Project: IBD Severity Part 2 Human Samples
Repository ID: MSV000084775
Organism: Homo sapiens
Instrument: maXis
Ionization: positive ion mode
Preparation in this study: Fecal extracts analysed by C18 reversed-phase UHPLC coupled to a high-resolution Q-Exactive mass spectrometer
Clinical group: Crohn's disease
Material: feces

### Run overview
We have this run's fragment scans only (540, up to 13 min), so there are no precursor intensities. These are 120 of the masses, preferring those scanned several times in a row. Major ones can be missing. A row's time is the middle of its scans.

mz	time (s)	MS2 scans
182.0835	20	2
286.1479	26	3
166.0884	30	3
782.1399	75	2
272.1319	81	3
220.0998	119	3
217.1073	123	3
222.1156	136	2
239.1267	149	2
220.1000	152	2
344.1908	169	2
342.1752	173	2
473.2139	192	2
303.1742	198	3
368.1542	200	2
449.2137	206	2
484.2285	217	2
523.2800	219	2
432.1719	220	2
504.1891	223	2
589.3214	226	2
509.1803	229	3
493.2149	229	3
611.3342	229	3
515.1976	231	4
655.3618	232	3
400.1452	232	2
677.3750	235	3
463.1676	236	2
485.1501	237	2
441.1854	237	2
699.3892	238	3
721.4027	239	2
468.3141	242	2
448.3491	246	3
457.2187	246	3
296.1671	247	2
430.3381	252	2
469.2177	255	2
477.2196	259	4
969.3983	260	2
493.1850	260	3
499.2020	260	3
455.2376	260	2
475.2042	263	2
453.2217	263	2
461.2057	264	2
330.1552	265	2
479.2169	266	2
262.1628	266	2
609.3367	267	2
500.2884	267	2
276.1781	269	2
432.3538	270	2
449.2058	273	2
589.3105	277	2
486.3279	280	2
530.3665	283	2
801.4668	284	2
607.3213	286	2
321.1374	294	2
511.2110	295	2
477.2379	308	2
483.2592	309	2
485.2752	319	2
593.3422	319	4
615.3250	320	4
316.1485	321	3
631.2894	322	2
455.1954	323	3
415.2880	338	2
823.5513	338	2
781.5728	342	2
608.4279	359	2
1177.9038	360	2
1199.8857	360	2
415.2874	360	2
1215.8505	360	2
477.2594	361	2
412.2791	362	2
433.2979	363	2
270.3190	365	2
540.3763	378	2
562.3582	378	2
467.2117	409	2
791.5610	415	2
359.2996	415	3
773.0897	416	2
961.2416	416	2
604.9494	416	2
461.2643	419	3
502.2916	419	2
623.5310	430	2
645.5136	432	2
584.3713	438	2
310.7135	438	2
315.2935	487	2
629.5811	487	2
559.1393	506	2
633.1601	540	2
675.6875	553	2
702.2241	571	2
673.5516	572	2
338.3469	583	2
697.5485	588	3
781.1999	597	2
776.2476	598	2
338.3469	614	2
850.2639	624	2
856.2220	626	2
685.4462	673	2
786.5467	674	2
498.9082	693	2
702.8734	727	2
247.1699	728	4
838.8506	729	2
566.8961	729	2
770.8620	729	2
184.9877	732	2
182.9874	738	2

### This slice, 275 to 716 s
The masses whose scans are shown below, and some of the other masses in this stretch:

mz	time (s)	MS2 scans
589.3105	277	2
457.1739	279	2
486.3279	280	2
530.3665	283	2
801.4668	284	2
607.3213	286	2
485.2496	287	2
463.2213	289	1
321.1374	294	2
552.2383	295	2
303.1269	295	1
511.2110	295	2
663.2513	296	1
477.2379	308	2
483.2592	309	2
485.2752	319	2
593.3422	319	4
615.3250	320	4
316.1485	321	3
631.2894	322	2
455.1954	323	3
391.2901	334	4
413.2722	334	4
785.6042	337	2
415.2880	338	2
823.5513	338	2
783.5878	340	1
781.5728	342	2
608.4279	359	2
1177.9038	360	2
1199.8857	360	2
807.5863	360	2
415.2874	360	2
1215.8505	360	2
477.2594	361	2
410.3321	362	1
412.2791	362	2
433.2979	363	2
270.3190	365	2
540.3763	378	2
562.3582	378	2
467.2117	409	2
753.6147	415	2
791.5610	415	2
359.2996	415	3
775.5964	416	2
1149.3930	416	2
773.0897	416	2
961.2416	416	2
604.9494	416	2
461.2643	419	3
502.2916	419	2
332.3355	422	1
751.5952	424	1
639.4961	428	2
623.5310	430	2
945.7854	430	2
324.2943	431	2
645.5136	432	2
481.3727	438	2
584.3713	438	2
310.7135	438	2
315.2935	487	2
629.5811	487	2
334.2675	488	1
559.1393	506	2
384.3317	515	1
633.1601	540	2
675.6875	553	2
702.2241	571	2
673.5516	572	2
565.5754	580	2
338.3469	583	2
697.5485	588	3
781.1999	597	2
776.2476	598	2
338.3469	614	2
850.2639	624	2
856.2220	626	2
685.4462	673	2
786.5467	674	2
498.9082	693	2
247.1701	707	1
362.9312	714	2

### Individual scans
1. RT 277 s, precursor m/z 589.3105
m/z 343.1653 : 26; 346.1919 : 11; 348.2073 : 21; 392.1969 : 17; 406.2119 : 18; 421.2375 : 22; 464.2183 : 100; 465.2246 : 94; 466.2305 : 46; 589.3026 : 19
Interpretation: Ion C33H41N4O6+, likely [M+H]+ of C33H40N4O6; structure open. This scan alone may not settle the call. Estimated probability 0.72.
Possible structures for C33H40N4O6 [M+H]+ (probability): CCC1=C(C)C(C=c2[nH]c(=Cc3[nH]c(CC4NC(=O)C(C)=C4CC)c(C)c3CCC(=O)O)c(CCC(=O)O)c2C)=NC1=O: 0.34 | none of these: 0.66
Assigned peaks: 465.2246 C28H33O6+ | 589.3026 C33H41N4O6+ (precursor)

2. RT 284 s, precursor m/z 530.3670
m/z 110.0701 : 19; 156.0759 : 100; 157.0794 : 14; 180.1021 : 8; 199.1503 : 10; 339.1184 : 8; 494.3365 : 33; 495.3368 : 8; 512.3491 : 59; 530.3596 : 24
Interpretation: [M+H]+ of C30H47N3O5; probably His-DCA, CC(CCC(=O)NC(Cc1cnc[nH]1)C(=O)O)C1CCC2C3CCC4CC(O)CCC4(C)C3CC(O)C12C or a near isomer. Estimated probability 0.73. Class: Steroids and steroid derivatives.
Assigned peaks: 110.0701 C5H8N3+ | 156.0759 C6H10N3O2+ | 180.1021 C10H14NO2+ | 494.3365 C30H44N3O3+ (2 H2O lost) | 512.3491 C30H46N3O4+ (H2O lost) | 530.3596 C30H48N3O5+ (precursor)

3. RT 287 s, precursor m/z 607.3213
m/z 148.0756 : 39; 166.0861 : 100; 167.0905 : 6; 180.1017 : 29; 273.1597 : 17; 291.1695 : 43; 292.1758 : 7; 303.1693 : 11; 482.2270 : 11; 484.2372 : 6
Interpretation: Ion C33H43N4O7+, likely [M+H]+ of C33H42N4O7; structure open. Estimated probability 0.71.
Assigned peaks: 148.0756 C9H10NO+ | 166.0861 C9H12NO2+ | 180.1017 C10H14NO2+ | 484.2372 C26H34N3O6+

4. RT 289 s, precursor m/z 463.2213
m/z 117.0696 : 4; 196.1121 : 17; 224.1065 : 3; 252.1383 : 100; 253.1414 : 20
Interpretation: [M+H]+ of C28H31ClN2O2; best candidate, uncertain: desmethyl loperamide, CNC(=O)C(CCN1CCC(O)(c2ccc(Cl)cc2)CC1)(c1ccccc1)c1ccccc1. This scan alone may not settle the call. Estimated probability 0.69.
Possible structures for C28H31ClN2O2 [M+H]+ (probability): desmethyl loperamide, CNC(=O)C(CCN1CCC(O)(c2ccc(Cl)cc2)CC1)(c1ccccc1)c1ccccc1: 0.69 | none of these: 0.31
Assigned peaks: 117.0696 C9H9+ | 196.1121 C14H14N+ | 252.1383 C17H18NO+

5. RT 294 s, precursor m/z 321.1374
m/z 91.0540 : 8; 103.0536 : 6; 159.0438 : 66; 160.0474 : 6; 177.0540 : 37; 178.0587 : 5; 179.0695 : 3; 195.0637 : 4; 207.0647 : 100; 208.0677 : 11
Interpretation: Likely mycophenolic acid, COc1c(C)c2c(c(O)c1CC=C(C)CCC(=O)O)C(=O)OC2 (C17H20O6, [M+H]+). Estimated probability 0.83. Class: Isocoumarans.
Possible structures for C17H20O6 [M+H]+ (probability): mycophenolic acid, COc1c(C)c2c(c(O)c1CC=C(C)CCC(=O)O)C(=O)OC2: 0.83 | none of these: 0.17
Assigned peaks: 91.0540 C7H7+ benzyl/tropylium | 103.0536 C8H7+ | 159.0438 C10H7O2+ | 177.0540 C10H9O3+ | 207.0647 C11H11O4+ (piece *Cc1c(O)c2c(c(C)c1OC)COC2=O)

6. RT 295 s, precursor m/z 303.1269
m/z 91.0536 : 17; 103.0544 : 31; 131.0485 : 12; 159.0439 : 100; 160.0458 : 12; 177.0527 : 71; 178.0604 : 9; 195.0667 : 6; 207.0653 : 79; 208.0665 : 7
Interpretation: Elutes with scan 5, and together they fit one molecule, C17H20O6, as [M+H]+ there and [M+H-H2O]+ here. That would make the ion C17H19O5+.
Assigned peaks: 91.0536 C7H7+ | 103.0544 C8H7+ | 131.0485 C9H7O+ | 159.0439 C10H7O2+ | 177.0527 C10H9O3+ | 207.0653 C11H11O4+ (C6H8O lost)

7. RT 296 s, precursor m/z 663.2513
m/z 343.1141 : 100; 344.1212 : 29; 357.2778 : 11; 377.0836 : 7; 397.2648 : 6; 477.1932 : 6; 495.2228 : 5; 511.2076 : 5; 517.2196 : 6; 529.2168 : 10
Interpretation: Elutes with scan 5, and together they fit one molecule, C17H20O6, as [M+H]+ there and [2M+Na]+ here. [2M+Na]+ of C17H20O6; best candidate, uncertain: mycophenolic acid, COc1c(C)c2c(c(O)c1CC=C(C)CCC(=O)O)C(=O)OC2. This ion alone may not settle the call. Estimated probability 0.69.

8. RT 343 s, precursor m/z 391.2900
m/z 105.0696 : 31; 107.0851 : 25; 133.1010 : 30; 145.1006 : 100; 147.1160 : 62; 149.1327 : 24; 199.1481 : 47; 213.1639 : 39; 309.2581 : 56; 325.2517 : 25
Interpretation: [M+H]+ of C24H38O4; best candidate, uncertain: 12-Ketolithocholic acid, CC(CCC(=O)O)C1CCC2C3CCC4CC(O)CCC4(C)C3CC(=O)C12C. Estimated probability 0.50. Class: Steroids and steroid derivatives.
Possible structures for C24H38O4 [M+H]+ (probability): 12-Ketolithocholic acid, CC(CCC(=O)O)C1CCC2C3CCC4CC(O)CCC4(C)C3CC(=O)C12C: 0.50 | 7beta-Hydroxy-12-oxo-5beta-cholan-24-oic Acid, CC(CCC(=O)O)C1CCC2C3C(O)CC4CCCCC4(C)C3CC(=O)C12C: 0.04 | none of these: 0.46
Assigned peaks: 105.0696 C8H9+ | 107.0851 C8H11+ | 133.1010 C10H13+ | 145.1006 C11H13+ | 147.1160 C11H15+ | 149.1327 C11H17+ | 199.1481 C15H19+ | 213.1639 C16H21+ | 309.2581 C23H33+ | 325.2517 C23H33O+

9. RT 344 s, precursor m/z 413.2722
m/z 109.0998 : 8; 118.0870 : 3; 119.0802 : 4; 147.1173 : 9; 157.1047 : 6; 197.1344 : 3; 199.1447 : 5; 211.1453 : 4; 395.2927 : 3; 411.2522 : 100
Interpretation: Comes out with scan 8, and together they fit one molecule, C24H38O4, as [M+H]+ there and [M+Na]+ here. So this ion is probably C24H38NaO4+.

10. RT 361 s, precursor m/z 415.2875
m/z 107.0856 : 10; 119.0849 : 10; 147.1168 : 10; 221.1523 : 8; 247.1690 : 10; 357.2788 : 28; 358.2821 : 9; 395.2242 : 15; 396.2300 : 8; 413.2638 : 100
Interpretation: Composition C24H40NaO4+; not identified further. This scan alone may not settle the call.

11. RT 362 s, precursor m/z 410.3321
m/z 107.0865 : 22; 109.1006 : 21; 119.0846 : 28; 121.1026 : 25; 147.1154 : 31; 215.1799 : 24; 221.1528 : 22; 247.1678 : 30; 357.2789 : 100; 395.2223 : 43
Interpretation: [M+NH4]+ of C24H40O4; probably Deoxycholic acid, CC(CCC(=O)O)C1CCC2C3CCC4CC(O)CCC4(C)C3CC(O)C12C or a near isomer. This scan alone may not settle the call. Estimated probability 0.77.
Possible structures for C24H40O4 [M+NH4]+ (probability): Deoxycholic acid, CC(CCC(=O)O)C1CCC2C3CCC4CC(O)CCC4(C)C3CC(O)C12C: 0.10 | Hyodeoxycholic acid, CC(CCC(=O)O)C1CCC2C3CC(O)C4CC(O)CCC4(C)C3CCC12C: 0.07 | CC1CCC2(C)C(C1)CC(O)C1C3CCC(C(C)CCC(=O)O)C3C(O)CC12: 0.07 | CC(CCC(=O)O)C1CCC2C3CCC4CCC(O)C(O)C4(C)C3CCC12C: 0.06 | CC(CCC(=O)O)C1CCC2C3CCC4CC(O)CCC4(C)C3C(O)CC12C: 0.06 | none of these: 0.64
Assigned peaks: 107.0865 C8H11+ | 109.1006 C8H13+ | 119.0846 C9H11+ | 147.1154 C11H15+ | 215.1799 C16H23+ | 221.1528 C14H21O2+ | 357.2789 C24H37O2+ (2 H2O + NH3 lost)

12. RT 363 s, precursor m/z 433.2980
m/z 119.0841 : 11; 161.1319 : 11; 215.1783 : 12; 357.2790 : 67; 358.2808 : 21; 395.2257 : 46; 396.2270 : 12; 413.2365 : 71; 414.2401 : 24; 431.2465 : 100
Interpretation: Best ion formula, uncertain: C24H42NaO5+. This ion alone may not settle the call. Some main peaks are unassigned, so the spectrum may be mixed.

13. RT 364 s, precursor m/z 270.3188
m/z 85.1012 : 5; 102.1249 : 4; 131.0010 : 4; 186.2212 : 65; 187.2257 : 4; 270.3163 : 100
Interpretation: Best ion formula, uncertain: C18H40N+. This scan alone may not settle the call. Estimated probability 0.68.
Assigned peaks: 85.1012 C6H13+ | 186.2212 C12H28N+ (C6H12 lost) | 270.3163 C18H40N+ (precursor)

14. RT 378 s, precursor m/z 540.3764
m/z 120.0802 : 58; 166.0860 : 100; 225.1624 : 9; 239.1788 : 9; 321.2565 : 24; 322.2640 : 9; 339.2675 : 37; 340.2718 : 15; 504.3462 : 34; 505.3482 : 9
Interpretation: Likely Phe-DCA, CC(CCC(=O)NC(Cc1ccccc1)C(=O)O)C1CCC2C3CCC4CC(O)CCC4(C)C3CC(O)C12C (C33H49NO5, [M+H]+). Estimated probability 0.72.
Possible structures for C33H49NO5 [M+H]+ (probability): Phe-DCA, CC(CCC(=O)NC(Cc1ccccc1)C(=O)O)C1CCC2C3CCC4CC(O)CCC4(C)C3CC(O)C12C: 0.72 | Phenylalanine conjugated chenodeoxycholic acid, CC(CCC(=O)NC(Cc1ccccc1)C(=O)O)C1CCC2C3C(O)CC4CC(O)CCC4(C)C3CCC12C: 0.04 | none of these: 0.24
Assigned peaks: 120.0802 C8H10N+ phenylalanine immonium | 166.0860 C9H12NO2+ (piece *NC(Cc1ccccc1)C(=O)O) | 225.1624 C17H21+ | 239.1788 C18H23+ | 321.2565 C24H33+ | 339.2675 C24H35O+ | 504.3462 C33H46NO3+ (2 H2O lost)

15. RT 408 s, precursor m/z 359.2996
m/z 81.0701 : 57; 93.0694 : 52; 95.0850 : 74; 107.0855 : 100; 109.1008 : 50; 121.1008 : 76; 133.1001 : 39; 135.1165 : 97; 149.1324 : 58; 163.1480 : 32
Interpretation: [M+H-H2O]+ of C24H40O3; best candidate, uncertain: Lithocholic acid, CC(CCC(=O)O)C1CCC2C3CCC4CC(O)CCC4(C)C3CCC12C. Estimated probability 0.60. Class: Steroids and steroid derivatives.
Possible structures for C24H40O3 [M+H-H2O]+ (probability): Lithocholic acid, CC(CCC(=O)O)C1CCC2C3CCC4CC(O)CCC4(C)C3CCC12C: 0.60 | CC(CCC(=O)O)C1CCC2C3CCC4CCCC(O)C4(C)C3CCC12C: 0.04 | 7alpha-Hydroxy-5beta-cholan-24-oic Acid, CC(CCC(=O)O)C1CCC2C3C(O)CC4CCCCC4(C)C3CCC12C: 0.03 | none of these: 0.33
Assigned peaks: 81.0701 C6H9+ | 93.0694 C7H9+ | 95.0850 C7H11+ | 107.0855 C8H11+ | 109.1008 C8H13+ | 121.1008 C9H13+ | 133.1001 C10H13+ | 135.1165 C10H15+ | 149.1324 C11H17+ | 163.1480 C12H19+

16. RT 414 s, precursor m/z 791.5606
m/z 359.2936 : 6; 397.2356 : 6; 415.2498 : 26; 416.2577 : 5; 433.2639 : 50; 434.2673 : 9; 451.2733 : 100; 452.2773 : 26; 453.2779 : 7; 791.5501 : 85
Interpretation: Composition C48H80KO6+; not identified further. This ion alone may not settle the call. Some main peaks are unassigned, so the spectrum may be mixed.

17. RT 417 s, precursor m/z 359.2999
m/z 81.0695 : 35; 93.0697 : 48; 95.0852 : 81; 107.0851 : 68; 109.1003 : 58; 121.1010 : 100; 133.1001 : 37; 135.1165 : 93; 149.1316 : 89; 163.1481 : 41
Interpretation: [M+H-H2O]+ of C24H40O3; best candidate, uncertain: Lithocholic acid, CC(CCC(=O)O)C1CCC2C3CCC4CC(O)CCC4(C)C3CCC12C. Estimated probability 0.60. Class: Steroids and steroid derivatives.
Possible structures for C24H40O3 [M+H-H2O]+ (probability): Lithocholic acid, CC(CCC(=O)O)C1CCC2C3CCC4CC(O)CCC4(C)C3CCC12C: 0.60 | CC(CCC(=O)O)C1CCC2C3CCC4CCCC(O)C4(C)C3CCC12C: 0.04 | 7alpha-Hydroxy-5beta-cholan-24-oic Acid, CC(CCC(=O)O)C1CCC2C3C(O)CC4CCCCC4(C)C3CCC12C: 0.03 | none of these: 0.33
Assigned peaks: 81.0695 C6H9+ | 93.0697 C7H9+ | 95.0852 C7H11+ | 107.0851 C8H11+ | 109.1003 C8H13+ | 121.1010 C9H13+ | 133.1001 C10H13+ | 135.1165 C10H15+ | 149.1316 C11H17+ | 163.1481 C12H19+

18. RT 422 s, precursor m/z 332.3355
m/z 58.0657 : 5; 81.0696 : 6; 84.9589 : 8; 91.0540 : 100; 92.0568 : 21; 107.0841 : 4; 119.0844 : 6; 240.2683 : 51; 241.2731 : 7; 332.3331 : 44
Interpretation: [M]+ of C23H42N; probably Benzyl-dimethyl-tetradecylammonium, CCCCCCCCCCCCCC[N+](C)(C)Cc1ccccc1 or a near isomer. Estimated probability 0.81. Class: Benzene and substituted derivatives. This scan alone may not settle the call.
Assigned peaks: 58.0657 C3H8N+ | 81.0696 C6H9+ | 91.0540 C7H7+ | 107.0841 C8H11+ | 119.0844 C9H11+ | 240.2683 C16H34N+ (C7H8 lost) | 332.3331 C23H42N+ (precursor)

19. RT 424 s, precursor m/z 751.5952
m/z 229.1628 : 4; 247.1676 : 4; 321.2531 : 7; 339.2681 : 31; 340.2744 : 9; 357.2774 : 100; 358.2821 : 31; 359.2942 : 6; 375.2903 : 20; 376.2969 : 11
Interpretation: Ion C48H79O6+, likely [M+H]+ of C48H78O6; structure open. Estimated probability 0.80. Class: Steroids and steroid derivatives.
Possible structures for C48H78O6 [M+H]+ (probability): CC(CCC(=O)O)C1CCC2C3CCC4CC(OC(=O)CCC(C)C5CCC6C7CC(O)C8CC(O)CCC8(C)C7CCC56C)CCC4(C)C3CCC12C: 0.12 | CC(CCC(=O)OC1CCC2(C)C(CCC3C2CC(O)C2(C)C(C(C)CCC(=O)O)CCC32)C1)C1CCC2C3CCC4CC(O)CCC4(C)C3CCC12C: 0.09 | CC(CCC(=O)O)C1CCC2C3CCC4CC(OC(=O)CCC(C)C5CCC6C7CCC8CC(O)CCC8(C)C7CC(O)C56C)CCC4(C)C3CCC12C: 0.08 | CC(CCC(=O)OC1CCC2(C)C(C1)CC(O)C1C2CCC2(C)C(C(C)CCC(=O)O)CCC12)C1CCC2C3CCC4CC(O)CCC4(C)C3CCC12C (in silico): 0.06 | CC(CCC(=O)O)C1CCC2C3CCC4CC(OC(=O)CCC(C)C5CCC6C7C(O)CC8CC(O)CCC8(C)C7CCC56C)CCC4(C)C3CCC12C: 0.05 | none of these: 0.60
Assigned peaks: 247.1676 C16H23O2+ | 321.2531 C24H33+ | 339.2681 C24H35O+ | 357.2774 C24H37O2+ | 359.2942 C24H39O2+ | 375.2903 C24H39O3+

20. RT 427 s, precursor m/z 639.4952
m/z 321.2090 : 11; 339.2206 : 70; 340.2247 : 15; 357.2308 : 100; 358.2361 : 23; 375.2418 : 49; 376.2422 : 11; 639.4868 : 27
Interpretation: Best ion formula, uncertain: C36H67N2O7+. The call may need more than this one scan.

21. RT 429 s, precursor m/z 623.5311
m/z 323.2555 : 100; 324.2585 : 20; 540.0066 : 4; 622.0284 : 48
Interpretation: Best ion formula, uncertain: C36H72NaO6+. This scan alone may not settle the call. Estimated probability 0.86.

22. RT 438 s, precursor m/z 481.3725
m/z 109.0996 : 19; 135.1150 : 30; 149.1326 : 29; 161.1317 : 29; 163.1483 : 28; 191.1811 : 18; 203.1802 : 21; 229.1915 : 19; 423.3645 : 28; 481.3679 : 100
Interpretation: Ion C30H50NaO3+, likely [M+Na]+ of C30H50O3; structure open. This scan alone may not settle the call. Estimated probability 0.80.
Assigned peaks: 149.1326 C11H17+ | 161.1317 C12H17+ | 163.1483 C12H19+ | 203.1802 C15H23+ | 423.3645 C30H47O+ | 481.3679 C30H50NaO3+ (precursor)

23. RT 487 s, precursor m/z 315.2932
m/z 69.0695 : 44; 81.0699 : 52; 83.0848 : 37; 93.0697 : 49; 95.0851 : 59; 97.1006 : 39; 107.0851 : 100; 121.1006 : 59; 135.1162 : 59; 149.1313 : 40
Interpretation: Best ion formula, uncertain: C19H39O3+. This scan alone may not settle the call. Estimated probability 0.62.
Assigned peaks: 69.0695 C5H9+ | 81.0699 C6H9+ | 83.0848 C6H11+ | 93.0697 C7H9+ | 95.0851 C7H11+ | 97.1006 C7H13+ | 107.0851 C8H11+ | 121.1006 C9H13+ | 135.1162 C10H15+ | 149.1313 C11H17+

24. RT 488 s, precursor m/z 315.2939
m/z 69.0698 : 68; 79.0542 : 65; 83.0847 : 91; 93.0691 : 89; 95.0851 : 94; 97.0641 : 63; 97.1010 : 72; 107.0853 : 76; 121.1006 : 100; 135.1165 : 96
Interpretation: Best ion formula, uncertain: C19H39O3+. This scan alone may not settle the call. Estimated probability 0.56.
Assigned peaks: 69.0698 C5H9+ | 79.0542 C6H7+ | 83.0847 C6H11+ | 93.0691 C7H9+ | 95.0851 C7H11+ | 97.0641 C6H9O+ | 97.1010 C7H13+ | 107.0853 C8H11+ | 121.1006 C9H13+ | 135.1165 C10H15+

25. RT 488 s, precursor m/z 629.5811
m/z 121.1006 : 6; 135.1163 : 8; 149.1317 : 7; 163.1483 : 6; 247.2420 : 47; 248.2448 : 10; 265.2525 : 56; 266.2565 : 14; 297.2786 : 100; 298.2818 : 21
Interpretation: Best ion formula, uncertain: C38H77O6+. This scan alone may not settle the call. Estimated probability 0.87.
Possible structures for C19H38O3 [2M+H]+ (probability): Methyl 12-hydroxyoctadecanoate, CCCCCCC(O)CCCCCCCCCCC(=O)OC: 0.14 | methyl 11-hydroxyoctadecanoate, CCCCCCCC(O)CCCCCCCCCC(=O)OC: 0.10 | methyl 10-hydroxyoctadecanoate, CCCCCCCCC(O)CCCCCCCCC(=O)OC: 0.09 | methyl (9R)-9-hydroxyoctadecanoate, CCCCCCCCCC(O)CCCCCCCC(=O)OC: 0.04 | methyl 14-hydroxyoctadecanoate, CCCCC(O)CCCCCCCCCCCCC(=O)OC: 0.03 | none of these: 0.60
Assigned peaks: 121.1006 C9H13+ | 135.1163 C10H15+ | 149.1317 C11H17+ | 163.1483 C12H19+ | 247.2420 C18H31+ | 265.2525 C18H33O+ | 297.2786 C19H37O2+

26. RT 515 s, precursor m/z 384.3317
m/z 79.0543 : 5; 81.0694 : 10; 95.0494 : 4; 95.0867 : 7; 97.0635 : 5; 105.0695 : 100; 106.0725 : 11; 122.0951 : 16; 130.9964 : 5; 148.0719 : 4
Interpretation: Ion C26H42NO+, likely [M+H]+ of C26H41NO; structure open. Estimated probability 0.72. Class: Fatty Acyls.
Assigned peaks: 79.0543 C6H7+ | 81.0694 C6H9+ | 95.0867 C7H11+ | 97.0635 C6H9O+ | 105.0695 C8H9+ | 122.0951 C8H12N+

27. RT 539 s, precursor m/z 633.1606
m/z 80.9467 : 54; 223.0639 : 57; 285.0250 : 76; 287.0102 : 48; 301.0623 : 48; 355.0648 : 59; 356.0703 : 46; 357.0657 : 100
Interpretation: Reads as siloxane background ion. This scan alone may not settle the call. Estimated probability 0.93.

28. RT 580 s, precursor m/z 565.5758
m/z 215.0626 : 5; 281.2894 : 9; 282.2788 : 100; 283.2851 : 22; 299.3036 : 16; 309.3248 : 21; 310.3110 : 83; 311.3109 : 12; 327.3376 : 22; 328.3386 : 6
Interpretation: Tentatively N-[2-(hexadecanoylamino)ethyl]octadecanamide, CCCCCCCCCCCCCCCCCC(=O)NCCNC(=O)CCCCCCCCCCCCCCC or a related isomer (C36H72N2O2, [M+H]+). This scan alone may not settle the call. Estimated probability 0.68.
Assigned peaks: 282.2788 C18H36NO+ | 299.3036 C18H39N2O+ | 309.3248 C20H41N2+ | 310.3110 C20H40NO+ | 327.3376 C20H43N2O+

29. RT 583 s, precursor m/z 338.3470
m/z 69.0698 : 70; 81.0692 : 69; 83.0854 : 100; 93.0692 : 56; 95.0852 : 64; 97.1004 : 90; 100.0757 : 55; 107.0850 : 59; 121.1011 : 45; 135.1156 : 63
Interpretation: Ion C22H44NO+, likely [M+H]+ of C22H43NO; structure open. This scan alone may not settle the call. Estimated probability 0.78.
Assigned peaks: 69.0698 C5H9+ | 81.0692 C6H9+ | 83.0854 C6H11+ | 93.0692 C7H9+ | 95.0852 C7H11+ | 97.1004 C7H13+ | 100.0757 C5H10NO+ | 107.0850 C8H11+ | 121.1011 C9H13+ | 135.1156 C10H15+

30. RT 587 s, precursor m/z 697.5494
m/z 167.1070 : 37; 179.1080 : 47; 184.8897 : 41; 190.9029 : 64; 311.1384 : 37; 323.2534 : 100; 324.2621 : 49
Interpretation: Reads as inorganic or metal-containing ion. This scan alone may not settle the call. Estimated probability 0.78.

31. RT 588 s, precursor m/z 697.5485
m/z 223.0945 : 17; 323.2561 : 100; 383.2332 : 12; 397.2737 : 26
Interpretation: Ion C42H74NaO6+, likely [M+Na]+ of C42H74O6; structure open. This ion alone may not settle the call. Estimated probability 0.79.
Assigned peaks: 397.2737 C24H38NaO3+

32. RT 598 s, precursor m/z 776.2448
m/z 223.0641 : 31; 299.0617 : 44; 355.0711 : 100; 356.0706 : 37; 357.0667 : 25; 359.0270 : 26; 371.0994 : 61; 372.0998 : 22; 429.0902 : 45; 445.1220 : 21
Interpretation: Reads as siloxane background ion. Estimated probability 0.95.

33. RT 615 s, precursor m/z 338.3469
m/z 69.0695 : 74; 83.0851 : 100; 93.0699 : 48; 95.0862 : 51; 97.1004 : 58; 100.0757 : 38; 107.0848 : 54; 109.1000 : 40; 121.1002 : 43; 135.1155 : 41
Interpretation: Ion C22H44NO+, likely [M+H]+ of C22H43NO; structure open. Estimated probability 0.92.
Assigned peaks: 69.0695 C5H9+ | 83.0851 C6H11+ | 93.0699 C7H9+ | 95.0862 C7H11+ | 97.1004 C7H13+ | 100.0757 C5H10NO+ | 107.0848 C8H11+ | 109.1000 C8H13+ | 121.1002 C9H13+ | 135.1155 C10H15+

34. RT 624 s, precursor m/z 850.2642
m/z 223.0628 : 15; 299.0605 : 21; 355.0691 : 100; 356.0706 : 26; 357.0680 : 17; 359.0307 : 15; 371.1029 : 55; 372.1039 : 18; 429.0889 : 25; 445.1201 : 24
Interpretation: Reads as siloxane background ion. Estimated probability 0.95.

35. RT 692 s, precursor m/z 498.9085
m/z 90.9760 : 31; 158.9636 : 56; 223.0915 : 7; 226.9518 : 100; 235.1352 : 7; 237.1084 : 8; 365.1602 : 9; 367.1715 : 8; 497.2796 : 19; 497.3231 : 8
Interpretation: Reads as inorganic or metal-containing ion. Estimated probability 0.80.

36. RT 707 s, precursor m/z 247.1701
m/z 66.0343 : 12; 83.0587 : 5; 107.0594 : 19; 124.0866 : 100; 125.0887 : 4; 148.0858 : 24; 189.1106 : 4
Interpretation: Best ion formula, uncertain: C12H19N6+. Estimated probability 0.74.
Assigned peaks: 66.0343 C4H4N+ | 83.0587 C4H7N2+ | 107.0594 C6H7N2+ | 124.0866 C6H10N3+ | 148.0858 C8H10N3+ (C4H9N3 lost) | 189.1106 C10H13N4+ (C2H6N2 lost)

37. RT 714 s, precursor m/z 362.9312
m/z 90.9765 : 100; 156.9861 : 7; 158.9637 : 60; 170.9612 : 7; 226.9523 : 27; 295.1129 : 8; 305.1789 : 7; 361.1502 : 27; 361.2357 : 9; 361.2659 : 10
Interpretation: Reads as inorganic or metal-containing ion. Estimated probability 0.80.

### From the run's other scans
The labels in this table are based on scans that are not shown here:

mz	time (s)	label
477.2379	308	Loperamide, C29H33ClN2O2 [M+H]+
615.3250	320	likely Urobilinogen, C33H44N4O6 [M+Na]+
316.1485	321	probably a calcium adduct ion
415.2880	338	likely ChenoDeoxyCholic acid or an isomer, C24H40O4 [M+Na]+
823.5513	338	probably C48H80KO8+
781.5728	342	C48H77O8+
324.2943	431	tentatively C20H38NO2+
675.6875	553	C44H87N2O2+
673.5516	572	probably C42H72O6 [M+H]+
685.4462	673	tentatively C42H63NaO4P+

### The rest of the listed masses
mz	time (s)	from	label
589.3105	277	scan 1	probably C33H40N4O6 [M+H]+
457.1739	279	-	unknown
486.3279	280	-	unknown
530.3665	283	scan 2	likely His-DCA or an isomer, C30H47N3O5 [M+H]+
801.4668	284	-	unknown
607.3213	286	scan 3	probably C33H42N4O7 [M+H]+
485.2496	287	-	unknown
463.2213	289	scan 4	tentatively desmethyl loperamide, C28H31ClN2O2 [M+H]+
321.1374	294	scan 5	likely mycophenolic acid, C17H20O6 [M+H]+
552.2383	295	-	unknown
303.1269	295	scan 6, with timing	probably [M+H-H2O]+ of the molecule that gives 321.1374 (likely mycophenolic acid)
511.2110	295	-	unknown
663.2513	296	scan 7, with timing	probably [2M+Na]+ of the molecule that gives 321.1374 (likely mycophenolic acid)
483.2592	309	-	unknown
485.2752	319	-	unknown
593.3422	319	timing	probably [M+H]+ of the molecule that gives 615.3250 (likely Urobilinogen)
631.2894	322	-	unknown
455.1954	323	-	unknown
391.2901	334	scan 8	tentatively 12-Ketolithocholic acid, C24H38O4 [M+H]+
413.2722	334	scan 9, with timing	probably [M+Na]+ of the molecule that gives 391.2901 (tentatively 12-Ketolithocholic acid)
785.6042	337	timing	probably [2M+H]+ of the molecule that gives 415.2880 (likely ChenoDeoxyCholic acid or an isomer)
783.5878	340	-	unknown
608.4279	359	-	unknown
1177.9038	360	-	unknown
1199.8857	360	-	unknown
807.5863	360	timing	probably [2M+Na]+ of the molecule that gives 410.3321 (likely Deoxycholic acid or an isomer)
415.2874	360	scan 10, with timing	probably [M+Na]+ of the molecule that gives 410.3321 (likely Deoxycholic acid or an isomer)
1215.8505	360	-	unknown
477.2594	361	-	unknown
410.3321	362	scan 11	likely Deoxycholic acid or an isomer, C24H40O4 [M+NH4]+
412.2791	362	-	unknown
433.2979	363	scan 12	tentatively C24H42NaO5+ (the spectrum may be mixed)
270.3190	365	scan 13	tentatively C18H40N+
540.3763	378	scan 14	likely Phe-DCA, C33H49NO5 [M+H]+
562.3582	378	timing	probably [M+Na]+ of the molecule that gives 540.3763 (likely Phe-DCA)
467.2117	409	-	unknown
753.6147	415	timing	probably [2M+H]+ of the molecule that gives 359.2996 (tentatively Lithocholic acid)
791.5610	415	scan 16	probably C48H80KO6+ (the spectrum may be mixed)
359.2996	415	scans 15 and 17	tentatively Lithocholic acid, C24H40O3 [M+H-H2O]+
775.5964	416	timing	probably [2M+Na]+ of the molecule that gives 359.2996 (tentatively Lithocholic acid)
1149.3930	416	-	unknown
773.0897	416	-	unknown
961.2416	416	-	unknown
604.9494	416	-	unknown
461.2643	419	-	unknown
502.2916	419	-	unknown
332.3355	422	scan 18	likely Benzyl-dimethyl-tetradecylammonium or an isomer, C23H42N [M]+, usually a lab contaminant
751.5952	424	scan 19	probably C48H78O6 [M+H]+
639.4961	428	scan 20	tentatively C36H67N2O7+
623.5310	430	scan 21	tentatively C36H72NaO6+
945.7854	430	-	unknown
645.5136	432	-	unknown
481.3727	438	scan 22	probably C30H50O3 [M+Na]+
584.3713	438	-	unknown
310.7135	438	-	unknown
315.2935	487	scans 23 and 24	tentatively C19H39O3+
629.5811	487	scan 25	tentatively C38H77O6+
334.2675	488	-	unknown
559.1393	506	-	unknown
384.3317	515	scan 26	probably C26H41NO [M+H]+
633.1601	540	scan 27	probably a siloxane background ion
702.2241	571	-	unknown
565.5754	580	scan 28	tentatively N-[2-(hexadecanoylamino)ethyl]octadecanamide or an isomer, C36H72N2O2 [M+H]+, usually a lab contaminant
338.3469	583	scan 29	probably C22H43NO [M+H]+
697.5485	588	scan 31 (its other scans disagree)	probably C42H74O6 [M+Na]+
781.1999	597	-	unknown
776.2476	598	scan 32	probably a siloxane background ion
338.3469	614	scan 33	probably C22H43NO [M+H]+
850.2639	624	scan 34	probably a siloxane background ion
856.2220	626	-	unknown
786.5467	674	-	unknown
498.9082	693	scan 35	probably an inorganic or metal-containing ion
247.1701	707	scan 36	tentatively C12H19N6+
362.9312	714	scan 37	probably an inorganic or metal-containing ion

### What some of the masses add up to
- At 294 s, 3 masses probably come from one molecule, likely mycophenolic acid (C17H20O6): 321.1374 [M+H]+, 303.1269 [M+H-H2O]+ and 663.2513 [2M+Na]+.
- At 320 s, 2 masses probably come from one molecule, likely Urobilinogen (C33H44N4O6): 615.3250 [M+Na]+ and 593.3422 [M+H]+.
- At 334 s, 2 masses probably come from one molecule, tentatively 12-Ketolithocholic acid (C24H38O4): 391.2901 [M+H]+ and 413.2722 [M+Na]+.
- At 338 s, 2 masses probably come from one molecule, likely ChenoDeoxyCholic acid or an isomer (C24H40O4): 415.2880 [M+Na]+ and 785.6042 [2M+H]+.
- At 362 s, 3 masses probably come from one molecule, likely Deoxycholic acid or an isomer (C24H40O4): 410.3321 [M+NH4]+, 415.2874 [M+Na]+ and 807.5863 [2M+Na]+.
- At 378 s, 2 masses probably come from one molecule, likely Phe-DCA (C33H49NO5): 540.3763 [M+H]+ and 562.3582 [M+Na]+.
- At 415 s, 3 masses probably come from one molecule, tentatively Lithocholic acid (C24H40O3): 359.2996 [M+H-H2O]+, 753.6147 [2M+H]+ and 775.5964 [2M+Na]+.